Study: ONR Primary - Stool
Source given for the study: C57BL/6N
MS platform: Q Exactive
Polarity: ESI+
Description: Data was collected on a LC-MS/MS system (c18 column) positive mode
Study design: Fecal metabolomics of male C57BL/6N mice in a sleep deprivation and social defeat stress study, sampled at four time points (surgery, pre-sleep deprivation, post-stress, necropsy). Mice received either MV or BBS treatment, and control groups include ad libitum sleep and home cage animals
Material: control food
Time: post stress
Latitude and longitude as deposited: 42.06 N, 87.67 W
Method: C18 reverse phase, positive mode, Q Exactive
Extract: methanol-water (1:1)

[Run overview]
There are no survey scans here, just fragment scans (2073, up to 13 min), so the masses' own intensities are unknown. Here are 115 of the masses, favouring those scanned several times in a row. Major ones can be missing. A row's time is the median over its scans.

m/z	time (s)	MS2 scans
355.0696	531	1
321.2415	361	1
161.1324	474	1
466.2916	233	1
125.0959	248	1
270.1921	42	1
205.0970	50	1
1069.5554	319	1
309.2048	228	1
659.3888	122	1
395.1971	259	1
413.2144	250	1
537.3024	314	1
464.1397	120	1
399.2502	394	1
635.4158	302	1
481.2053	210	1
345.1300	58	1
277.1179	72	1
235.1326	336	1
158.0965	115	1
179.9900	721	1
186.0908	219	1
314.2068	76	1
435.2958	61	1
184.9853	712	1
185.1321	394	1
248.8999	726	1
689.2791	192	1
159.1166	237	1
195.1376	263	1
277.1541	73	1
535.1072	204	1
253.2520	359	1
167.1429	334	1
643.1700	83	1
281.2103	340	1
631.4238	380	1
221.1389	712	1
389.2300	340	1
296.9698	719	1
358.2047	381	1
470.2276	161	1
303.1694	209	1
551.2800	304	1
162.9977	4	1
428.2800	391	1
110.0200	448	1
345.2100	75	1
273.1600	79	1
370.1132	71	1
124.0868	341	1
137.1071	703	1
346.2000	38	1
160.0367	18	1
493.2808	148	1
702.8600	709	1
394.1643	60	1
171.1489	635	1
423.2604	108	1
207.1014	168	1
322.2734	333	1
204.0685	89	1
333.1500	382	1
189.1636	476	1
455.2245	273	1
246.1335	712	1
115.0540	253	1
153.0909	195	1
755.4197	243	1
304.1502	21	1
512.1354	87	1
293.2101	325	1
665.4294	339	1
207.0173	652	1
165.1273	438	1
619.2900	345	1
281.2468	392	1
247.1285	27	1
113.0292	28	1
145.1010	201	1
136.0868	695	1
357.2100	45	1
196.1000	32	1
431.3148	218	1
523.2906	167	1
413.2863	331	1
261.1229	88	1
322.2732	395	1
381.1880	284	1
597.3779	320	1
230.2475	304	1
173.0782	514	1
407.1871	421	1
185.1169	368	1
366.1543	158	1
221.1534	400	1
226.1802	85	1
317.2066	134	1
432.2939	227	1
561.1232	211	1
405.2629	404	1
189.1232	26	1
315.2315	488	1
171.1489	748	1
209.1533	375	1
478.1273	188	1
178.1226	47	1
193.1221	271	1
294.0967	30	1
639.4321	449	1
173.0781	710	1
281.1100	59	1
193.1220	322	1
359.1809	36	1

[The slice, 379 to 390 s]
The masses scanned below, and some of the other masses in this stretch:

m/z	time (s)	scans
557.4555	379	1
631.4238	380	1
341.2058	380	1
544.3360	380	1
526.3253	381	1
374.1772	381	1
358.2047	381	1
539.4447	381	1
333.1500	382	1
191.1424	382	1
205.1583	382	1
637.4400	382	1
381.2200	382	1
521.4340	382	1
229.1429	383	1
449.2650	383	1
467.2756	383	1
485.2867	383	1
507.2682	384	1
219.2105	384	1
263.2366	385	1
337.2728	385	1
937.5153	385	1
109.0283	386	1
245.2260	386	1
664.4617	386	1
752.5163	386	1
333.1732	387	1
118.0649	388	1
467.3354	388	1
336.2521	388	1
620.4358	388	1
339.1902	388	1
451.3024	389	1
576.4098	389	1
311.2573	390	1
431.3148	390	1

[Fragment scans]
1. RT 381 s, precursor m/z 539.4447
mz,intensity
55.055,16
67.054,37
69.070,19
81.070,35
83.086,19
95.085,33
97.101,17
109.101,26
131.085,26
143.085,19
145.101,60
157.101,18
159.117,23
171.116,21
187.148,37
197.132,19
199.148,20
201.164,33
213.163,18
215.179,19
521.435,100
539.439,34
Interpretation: Tentative composition C36H59O3+. Confidence 0.78.
Fragment ions:
- 55.055: C4H7+
- 67.054: C5H7+
- 69.070: C5H9+
- 81.070: C6H9+
- 83.086: C6H11+
- 95.085: C7H11+
- 97.101: C7H13+
- 109.101: C8H13+
- 131.085: C10H11+
- 143.085: C11H11+
- 145.101: C11H13+
- 157.101: C12H13+
- 159.117: C12H15+
- 171.116: C13H15+
- 187.148: C14H19+
- 197.132: C15H17+
- 199.148: C15H19+
- 201.164: C15H21+
- 213.163: C16H21+
- 215.179: C16H23+
- 521.435: C36H57O2+ (H2O lost)

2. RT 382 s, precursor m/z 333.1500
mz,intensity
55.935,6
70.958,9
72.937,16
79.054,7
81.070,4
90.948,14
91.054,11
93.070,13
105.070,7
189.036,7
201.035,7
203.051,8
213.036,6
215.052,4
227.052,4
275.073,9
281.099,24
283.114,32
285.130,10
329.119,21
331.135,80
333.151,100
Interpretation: Probably not a sample metabolite as such: iron adduct ion, FeC18H29O2+. Confidence 0.57.

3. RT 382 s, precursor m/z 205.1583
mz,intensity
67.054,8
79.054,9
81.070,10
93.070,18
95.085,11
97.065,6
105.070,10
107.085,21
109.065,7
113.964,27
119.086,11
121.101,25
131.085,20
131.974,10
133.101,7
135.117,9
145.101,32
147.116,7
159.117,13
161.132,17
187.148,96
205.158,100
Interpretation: Composition C14H21O+; not identified further. Confidence 1.00.
Fragment ions:
- 67.054: C5H7+ (C9H14O lost)
- 79.054: C6H7+ (C8H14O lost)
- 81.070: C6H9+ (C8H12O lost)
- 93.070: C7H9+ (C7H12O lost)
- 95.085: C7H11+ (C7H10O lost)
- 97.065: C6H9O+ (C8H12 lost)
- 105.070: C8H9+ (C6H12O lost)
- 107.085: C8H11+ (C6H10O lost)
- 109.065: C7H9O+ (C7H12 lost)
- 119.086: C9H11+ (C5H10O lost)
- 121.101: C9H13+ (C5H8O lost)
- 131.085: C10H11+ (C4H10O lost)
- 133.101: C10H13+ (C4H8O lost)
- 135.117: C10H15+ (C4H6O lost)
- 145.101: C11H13+ (C3H8O lost)
- 147.116: C11H15+ (C3H6O lost)
- 159.117: C12H15+ (C2H6O lost)
- 161.132: C12H17+ (C2H4O lost)
- 187.148: C14H19+ (H2O lost)
- 205.158: C14H21O+ precursor

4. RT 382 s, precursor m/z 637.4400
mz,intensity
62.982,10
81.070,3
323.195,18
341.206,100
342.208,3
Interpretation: Tentative formulas, best first: C35H61N2O8+ 0.14.

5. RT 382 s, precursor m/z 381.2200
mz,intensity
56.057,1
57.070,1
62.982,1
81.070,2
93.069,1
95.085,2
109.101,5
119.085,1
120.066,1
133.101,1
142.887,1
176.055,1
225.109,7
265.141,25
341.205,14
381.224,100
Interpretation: Low-mass fragments fit 133.101 C10H13+, 119.085 C9H11+, 109.101 C8H13+, 95.085 C7H11+, 93.069 C7H9+, 81.070 C6H9+.

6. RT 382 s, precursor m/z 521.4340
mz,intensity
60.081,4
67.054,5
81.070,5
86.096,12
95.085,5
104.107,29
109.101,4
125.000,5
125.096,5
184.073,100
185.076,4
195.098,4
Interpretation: Low-mass fragments fit 104.107 C5H14NO+, 95.085 C7H11+, 86.096 C5H12N+, 67.054 C5H7+. Possible markers: 104.107 (choline).

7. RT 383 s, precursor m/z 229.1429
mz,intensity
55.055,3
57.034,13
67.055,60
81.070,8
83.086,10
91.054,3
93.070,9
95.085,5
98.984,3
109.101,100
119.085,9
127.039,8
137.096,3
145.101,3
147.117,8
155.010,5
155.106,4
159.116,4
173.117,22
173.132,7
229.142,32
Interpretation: Ion C12H21O4+, likely [M+H]+ of C12H20O4; structure open. Confidence 0.93.
Fragment ions:
- 57.034: C3H5O+ (C9H16O3 lost)
- 67.055: C5H7+ (C7H14O4 lost)
- 81.070: C6H9+ (C6H12O4 lost)
- 83.086: C6H11+ (C6H10O4 lost)
- 93.070: C7H9+ (C5H12O4 lost)
- 95.085: C7H11+ (C5H10O4 lost)
- 109.101: C8H13+ (C4H8O4 lost)
- 119.085: C9H11+
- 127.039: C6H7O3+ (C6H14O lost)
- 147.117: C11H15+
- 173.117: C9H17O3+ (C3H4O lost)
- 229.142: C12H21O4+ precursor

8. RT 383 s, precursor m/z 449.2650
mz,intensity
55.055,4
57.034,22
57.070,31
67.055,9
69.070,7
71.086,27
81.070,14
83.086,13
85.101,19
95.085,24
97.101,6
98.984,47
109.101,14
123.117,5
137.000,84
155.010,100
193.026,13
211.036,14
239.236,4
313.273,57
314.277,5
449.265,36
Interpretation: Tentative composition C22H42O7P+. Another ion of the same compound would help confirm this. Confidence 0.73.
Fragment ions:
- 55.055: C4H7+
- 57.034: C3H5O+
- 57.070: C4H9+
- 67.055: C5H7+
- 69.070: C5H9+
- 71.086: C5H11+
- 81.070: C6H9+
- 83.086: C6H11+
- 85.101: C6H13+
- 95.085: C7H11+
- 97.101: C7H13+
- 98.984: H4O4P+
- 109.101: C8H13+
- 123.117: C9H15+
- 137.000: C3H6O4P+
- 155.010: C3H8O5P+
- 193.026: C6H10O5P+
- 211.036: C6H12O6P+
- 313.273: C19H37O3+ (C3H5O4P lost)
- 449.265: C22H42O7P+ precursor

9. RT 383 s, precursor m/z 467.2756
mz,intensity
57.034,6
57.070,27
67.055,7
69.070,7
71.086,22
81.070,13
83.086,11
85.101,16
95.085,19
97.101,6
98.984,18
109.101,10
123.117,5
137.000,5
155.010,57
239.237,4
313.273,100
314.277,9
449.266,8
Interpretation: Tentative composition C22H44O8P+. Confidence 0.68. Class: Glycerophospholipids.
Fragment ions:
- 57.034: C3H5O+
- 57.070: C4H9+
- 67.055: C5H7+
- 69.070: C5H9+
- 71.086: C5H11+
- 81.070: C6H9+
- 83.086: C6H11+
- 85.101: C6H13+
- 95.085: C7H11+
- 97.101: C7H13+
- 98.984: H4O4P+
- 109.101: C8H13+
- 123.117: C9H15+
- 137.000: C3H6O4P+
- 155.010: C3H8O5P+
- 313.273: C19H37O3+ (C3H7O5P lost)
- 449.266: C22H42O7P+ (H2O lost)

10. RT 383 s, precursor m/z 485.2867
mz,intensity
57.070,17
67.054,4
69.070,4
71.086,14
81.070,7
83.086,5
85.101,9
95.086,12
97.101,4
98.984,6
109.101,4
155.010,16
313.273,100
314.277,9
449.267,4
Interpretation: [M+H]+ of C22H45O9P. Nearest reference: LPG 16:0; the fit is partial. Branching and the place of the chain on the backbone are not determined.
Fragment ions:
- 109.101: C8H13+
- 155.010: C3H8O5P+
- 313.273: C19H37O3+ (C3H9O6P lost)
- 449.267: C22H42O7P+ (2 H2O lost)

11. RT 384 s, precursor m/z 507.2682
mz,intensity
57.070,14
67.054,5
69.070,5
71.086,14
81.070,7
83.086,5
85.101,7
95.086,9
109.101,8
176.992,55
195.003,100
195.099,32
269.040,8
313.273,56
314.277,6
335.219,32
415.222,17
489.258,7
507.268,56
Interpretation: Appears at about the same time as scan 10, and the two masses fit one molecule, C22H45O9P, as [M+H]+ there and [M+Na]+ here. Likely the lipid LPG 16:0 (C22H45O9P, [M+Na]+). Confidence 0.85.
Fragment ions:
- 57.070: C4H9+
- 67.054: C5H7+
- 69.070: C5H9+
- 71.086: C5H11+
- 81.070: C6H9+
- 83.086: C6H11+
- 85.101: C6H13+
- 95.086: C7H11+
- 109.101: C8H13+
- 176.992: C3H7NaO5P+
- 195.003: C3H9NaO6P+
- 195.099: C9H16NaO3+
- 269.040: C6H15NaO8P+
- 313.273: C19H37O3+ (C3H8NaO6P lost)
- 415.222: C19H37NaO6P+ (C3H8O3 lost)
- 489.258: C22H43NaO8P+ (H2O lost)
- 507.268: C22H45NaO9P+ precursor

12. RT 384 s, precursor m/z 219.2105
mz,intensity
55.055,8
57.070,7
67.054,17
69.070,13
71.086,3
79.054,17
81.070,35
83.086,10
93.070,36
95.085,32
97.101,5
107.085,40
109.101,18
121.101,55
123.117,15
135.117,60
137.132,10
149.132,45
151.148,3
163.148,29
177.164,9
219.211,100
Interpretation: Composition C16H27+; not identified further. Confidence 1.00.
Fragment ions:
- 55.055: C4H7+ (C12H20 lost)
- 57.070: C4H9+ (C12H18 lost)
- 67.054: C5H7+ (C11H20 lost)
- 69.070: C5H9+ (C11H18 lost)
- 71.086: C5H11+ (C11H16 lost)
- 79.054: C6H7+ (C10H20 lost)
- 81.070: C6H9+ (C10H18 lost)
- 83.086: C6H11+ (C10H16 lost)
- 93.070: C7H9+ (C9H18 lost)
- 95.085: C7H11+ (C9H16 lost)
- 97.101: C7H13+ (C9H14 lost)
- 107.085: C8H11+ (C8H16 lost)
- 109.101: C8H13+ (C8H14 lost)
- 121.101: C9H13+ (C7H14 lost)
- 123.117: C9H15+ (C7H12 lost)
- 135.117: C10H15+ (C6H12 lost)
- 137.132: C10H17+ (C6H10 lost)
- 149.132: C11H17+ (C5H10 lost)
- 151.148: C11H19+ (C5H8 lost)
- 163.148: C12H19+ (C4H8 lost)
- 177.164: C13H21+ (C3H6 lost)
- 219.211: C16H27+ precursor

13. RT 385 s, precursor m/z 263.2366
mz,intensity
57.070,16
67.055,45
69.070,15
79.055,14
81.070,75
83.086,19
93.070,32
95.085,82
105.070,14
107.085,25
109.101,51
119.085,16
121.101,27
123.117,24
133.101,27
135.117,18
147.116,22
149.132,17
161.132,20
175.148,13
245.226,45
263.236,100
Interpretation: Composition C18H31O+; not identified further. Confidence 1.00. Class: Fatty Acyls.
Fragment ions:
- 57.070: C4H9+
- 67.055: C5H7+ (C13H24O lost)
- 69.070: C5H9+ (C13H22O lost)
- 79.055: C6H7+ (C12H24O lost)
- 81.070: C6H9+ (C12H22O lost)
- 83.086: C6H11+ (C12H20O lost)
- 93.070: C7H9+ (C11H22O lost)
- 95.085: C7H11+ (C11H20O lost)
- 105.070: C8H9+ (C10H22O lost)
- 107.085: C8H11+ (C10H20O lost)
- 109.101: C8H13+ (C10H18O lost)
- 119.085: C9H11+ (C9H20O lost)
- 121.101: C9H13+ (C9H18O lost)
- 123.117: C9H15+ (C9H16O lost)
- 133.101: C10H13+ (C8H18O lost)
- 135.117: C10H15+ (C8H16O lost)
- 147.116: C11H15+ (C7H16O lost)
- 149.132: C11H17+ (C7H14O lost)
- 161.132: C12H17+ (C6H14O lost)
- 175.148: C13H19+ (C5H12O lost)
- 245.226: C18H29+ (H2O lost)
- 263.236: C18H31O+ precursor

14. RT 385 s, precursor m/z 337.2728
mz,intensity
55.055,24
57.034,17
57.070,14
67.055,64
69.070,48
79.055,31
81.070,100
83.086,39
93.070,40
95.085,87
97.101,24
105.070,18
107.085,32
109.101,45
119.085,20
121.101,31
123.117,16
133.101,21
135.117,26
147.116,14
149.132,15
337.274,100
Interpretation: Composition C21H37O3+; not identified further. Confidence 1.00.
Fragment ions:
- 55.055: C4H7+
- 57.034: C3H5O+
- 57.070: C4H9+
- 67.055: C5H7+
- 69.070: C5H9+
- 79.055: C6H7+
- 81.070: C6H9+
- 83.086: C6H11+
- 93.070: C7H9+
- 95.085: C7H11+
- 97.101: C7H13+
- 105.070: C8H9+
- 107.085: C8H11+
- 109.101: C8H13+
- 119.085: C9H11+
- 121.101: C9H13+
- 123.117: C9H15+
- 133.101: C10H13+
- 135.117: C10H15+
- 147.116: C11H15+ (C10H22O3 lost)
- 149.132: C11H17+ (C10H20O3 lost)
- 337.274: C21H37O3+ precursor

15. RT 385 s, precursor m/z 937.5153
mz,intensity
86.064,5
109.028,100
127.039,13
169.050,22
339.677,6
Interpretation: Low-mass fragments fit 169.050 C8H9O4+, 127.039 C6H7O3+, 109.028 C6H5O2+.

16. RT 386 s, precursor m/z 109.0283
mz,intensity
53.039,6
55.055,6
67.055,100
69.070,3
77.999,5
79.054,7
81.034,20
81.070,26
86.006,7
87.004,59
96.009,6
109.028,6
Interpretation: Composition C6H5O2+; not identified further. Some main peaks are unassigned, so the spectrum may be mixed.

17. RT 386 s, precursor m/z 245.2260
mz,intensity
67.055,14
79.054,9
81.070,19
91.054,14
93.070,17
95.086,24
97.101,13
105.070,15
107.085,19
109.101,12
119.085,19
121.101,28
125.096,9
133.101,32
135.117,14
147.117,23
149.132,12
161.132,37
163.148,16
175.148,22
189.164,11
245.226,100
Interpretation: Composition C18H29+; not identified further. Confidence 1.00.
Fragment ions:
- 67.055: C5H7+ (C13H22 lost)
- 79.054: C6H7+ (C12H22 lost)
- 81.070: C6H9+ (C12H20 lost)
- 91.054: C7H7+ (C11H22 lost)
- 93.070: C7H9+ (C11H20 lost)
- 95.086: C7H11+ (C11H18 lost)
- 97.101: C7H13+ (C11H16 lost)
- 105.070: C8H9+ (C10H20 lost)
- 107.085: C8H11+ (C10H18 lost)
- 109.101: C8H13+ (C10H16 lost)
- 119.085: C9H11+ (C9H18 lost)
- 121.101: C9H13+ (C9H16 lost)
- 133.101: C10H13+ (C8H16 lost)
- 135.117: C10H15+ (C8H14 lost)
- 147.117: C11H15+ (C7H14 lost)
- 149.132: C11H17+ (C7H12 lost)
- 161.132: C12H17+ (C6H12 lost)
- 163.148: C12H19+ (C6H10 lost)
- 175.148: C13H19+ (C5H10 lost)
- 189.164: C14H21+ (C4H8 lost)
- 245.226: C18H29+ precursor

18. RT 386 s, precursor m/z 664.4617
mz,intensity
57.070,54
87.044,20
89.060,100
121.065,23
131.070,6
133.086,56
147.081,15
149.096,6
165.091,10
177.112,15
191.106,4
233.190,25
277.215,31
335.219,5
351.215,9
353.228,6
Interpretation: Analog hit: Nonoxynol-9 | CCCCCCCCCc1ccc(OCCOCCOCCOCCOCCOCCOCCOCCOCCO)cc1 | [M+NH4]+ | delta +30.0106 | +CH2O. Ion C34H66NO11+, neutral C34H62O11. The link is tentative.
Fragment ions:
- 57.070: C4H9+
- 87.044: C4H7O2+
- 89.060: C4H9O2+
- 121.065: C8H9O+
- 131.070: C6H11O3+
- 133.086: C6H13O3+
- 147.081: C10H11O+
- 149.096: C10H13O+
- 165.091: C10H13O2+
- 177.112: C8H17O4+
- 191.106: C12H15O2+
- 277.215: C18H29O2+

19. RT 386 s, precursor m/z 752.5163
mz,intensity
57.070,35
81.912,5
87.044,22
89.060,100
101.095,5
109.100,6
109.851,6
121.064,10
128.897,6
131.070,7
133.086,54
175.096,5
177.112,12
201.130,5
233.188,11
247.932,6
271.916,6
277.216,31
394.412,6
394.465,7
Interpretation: Likely CC(C)(C)CC(C)(C)c1ccc(OCCOCCOCCOCCOCCOCCOCCOCCOCCOCCOCCOCCO)cc1 (C38H70O13, [M+NH4]+). Confidence 0.73.
Ranked candidates for C38H70O13 [M+NH4]+:
- CC(C)(C)CC(C)(C)c1ccc(OCCOCCOCCOCCOCCOCCOCCOCCOCCOCCOCCOCCO)cc1 (0.73)
- CCCCCCCCc1ccc(OCCOCCOCCOCCOCCOCCOCCOCCOCCOCCOCCOCCO)cc1 (0.04)
- other (0.23)
Fragment ions:
- 57.070: C4H9+
- 87.044: C4H7O2+
- 89.060: C4H9O2+
- 101.095: C6H13O+
- 109.100: C8H13+
- 121.064: C8H9O+
- 131.070: C6H11O3+
- 133.086: C6H13O3+
- 175.096: C8H15O4+
- 177.112: C8H17O4+
- 277.216: C18H29O2+

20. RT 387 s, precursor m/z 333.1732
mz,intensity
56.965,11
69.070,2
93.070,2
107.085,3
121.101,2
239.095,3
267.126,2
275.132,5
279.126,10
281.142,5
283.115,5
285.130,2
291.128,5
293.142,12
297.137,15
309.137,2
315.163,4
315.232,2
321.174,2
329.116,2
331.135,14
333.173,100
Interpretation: Likely metal adduct ion. Confidence 0.55.

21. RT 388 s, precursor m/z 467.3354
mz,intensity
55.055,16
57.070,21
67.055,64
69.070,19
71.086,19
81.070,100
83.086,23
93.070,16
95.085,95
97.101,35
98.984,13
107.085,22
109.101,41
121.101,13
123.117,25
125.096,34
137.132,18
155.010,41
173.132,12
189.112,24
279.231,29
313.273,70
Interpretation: Composition C27H47O6+; not identified further. Confidence 0.97.
Fragment ions:
- 55.055: C4H7+
- 57.070: C4H9+
- 67.055: C5H7+
- 69.070: C5H9+
- 71.086: C5H11+
- 81.070: C6H9+
- 83.086: C6H11+
- 93.070: C7H9+
- 95.085: C7H11+
- 97.101: C7H13+
- 107.085: C8H11+
- 109.101: C8H13+
- 121.101: C9H13+
- 123.117: C9H15+
- 125.096: C8H13O+
- 137.132: C10H17+
- 173.132: C13H17+
- 189.112: C9H17O4+
- 279.231: C18H31O2+ (C9H16O4 lost)
- 313.273: C19H37O3+ (C8H10O3 lost)

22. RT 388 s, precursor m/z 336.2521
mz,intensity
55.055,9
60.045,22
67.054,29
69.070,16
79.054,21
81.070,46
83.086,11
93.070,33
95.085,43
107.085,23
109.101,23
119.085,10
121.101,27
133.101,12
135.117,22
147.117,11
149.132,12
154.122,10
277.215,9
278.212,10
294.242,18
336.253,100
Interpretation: Ion C20H34NO3+, likely [M+H]+ of C20H33NO3; structure open. Confidence 0.83.
Fragment ions:
- 55.055: C4H7+
- 60.045: C2H6NO+
- 67.054: C5H7+
- 69.070: C5H9+
- 79.054: C6H7+
- 81.070: C6H9+
- 83.086: C6H11+
- 93.070: C7H9+
- 95.085: C7H11+
- 107.085: C8H11+
- 109.101: C8H13+
- 119.085: C9H11+
- 121.101: C9H13+
- 133.101: C10H13+
- 135.117: C10H15+
- 147.117: C11H15+ (C9H19NO3 lost)
- 149.132: C11H17+ (C9H17NO3 lost)
- 154.122: C9H16NO+ (C11H18O2 lost)
- 277.215: C18H29O2+ (C2H5NO lost)
- 278.212: C17H28NO2+ (C3H6O lost)
- 294.242: C18H32NO2+ (C2H2O lost)
- 336.253: C20H34NO3+ precursor

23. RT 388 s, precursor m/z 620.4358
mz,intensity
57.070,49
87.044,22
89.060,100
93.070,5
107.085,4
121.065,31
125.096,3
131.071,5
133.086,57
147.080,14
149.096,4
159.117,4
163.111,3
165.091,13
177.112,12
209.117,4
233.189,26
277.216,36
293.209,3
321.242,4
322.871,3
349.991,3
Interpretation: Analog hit: Nonoxynol-9 | CCCCCCCCCc1ccc(OCCOCCOCCOCCOCCOCCOCCOCCOCCO)cc1 | [M+NH4]+ | delta -14.0157 | -CH2. So [M+NH4]+ of C32H58O10. Probably one CH2 fewer (demethylated form or lower homolog); the site is not known. The formula is firmer than the structure.
Fragment ions:
- 57.070: C4H9+
- 87.044: C4H7O2+
- 89.060: C4H9O2+
- 93.070: C7H9+
- 121.065: C8H9O+
- 131.071: C6H11O3+
- 133.086: C6H13O3+
- 147.080: C10H11O+
- 149.096: C10H13O+
- 163.111: C11H15O+
- 165.091: C10H13O2+
- 177.112: C8H17O4+
- 209.117: C12H17O3+
- 233.189: C16H25O+
- 277.216: C18H29O2+
- 321.242: C20H33O3+

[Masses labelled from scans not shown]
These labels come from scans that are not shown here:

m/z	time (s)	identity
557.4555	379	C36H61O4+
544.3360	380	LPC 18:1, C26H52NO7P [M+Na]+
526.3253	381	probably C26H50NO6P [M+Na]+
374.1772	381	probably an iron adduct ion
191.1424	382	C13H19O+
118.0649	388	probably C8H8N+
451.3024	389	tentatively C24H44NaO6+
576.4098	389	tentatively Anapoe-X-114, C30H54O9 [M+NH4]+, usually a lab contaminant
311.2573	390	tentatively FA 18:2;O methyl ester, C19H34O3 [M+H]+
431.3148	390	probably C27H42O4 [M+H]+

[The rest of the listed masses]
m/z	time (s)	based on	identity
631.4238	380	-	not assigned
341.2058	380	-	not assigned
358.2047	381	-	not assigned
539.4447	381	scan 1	tentatively C36H59O3+
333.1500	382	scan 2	probably an iron adduct ion
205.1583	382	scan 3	C14H21O+
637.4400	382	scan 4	not assigned
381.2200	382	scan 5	not assigned
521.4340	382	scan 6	not assigned
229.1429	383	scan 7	probably C12H20O4 [M+H]+
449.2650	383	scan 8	tentatively C22H42O7P+
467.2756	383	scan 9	tentatively C22H44O8P+
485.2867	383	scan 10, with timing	probably [M+H]+ of the molecule that gives 507.2682 (likely LPG 16:0)
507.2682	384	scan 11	likely LPG 16:0, C22H45O9P [M+Na]+
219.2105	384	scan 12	C16H27+
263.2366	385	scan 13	C18H31O+
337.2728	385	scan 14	C21H37O3+
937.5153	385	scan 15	not assigned
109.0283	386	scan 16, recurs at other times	probably C6H5O2+ (the spectrum may be mixed) (perhaps background, or a peak's tail)
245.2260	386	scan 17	C18H29+
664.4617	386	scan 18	probably C34H62O11 [M+NH4]+
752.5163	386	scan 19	likely CC(C)(C)CC(C)(C)c1ccc(OCCOCCOCCOCCOCCOCCOCCOCCOCCOCCOCCOCCO)cc1, C38H70O13 [M+NH4]+, usually a lab contaminant
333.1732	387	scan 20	probably a metal adduct ion
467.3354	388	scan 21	C27H47O6+
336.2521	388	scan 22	probably C20H33NO3 [M+H]+
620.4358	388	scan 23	probably C32H58O10 [M+NH4]+
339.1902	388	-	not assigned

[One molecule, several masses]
- At 384 s, 2 masses probably come from one molecule, likely LPG 16:0 (C22H45O9P): 507.2682 [M+Na]+ and 485.2867 [M+H]+.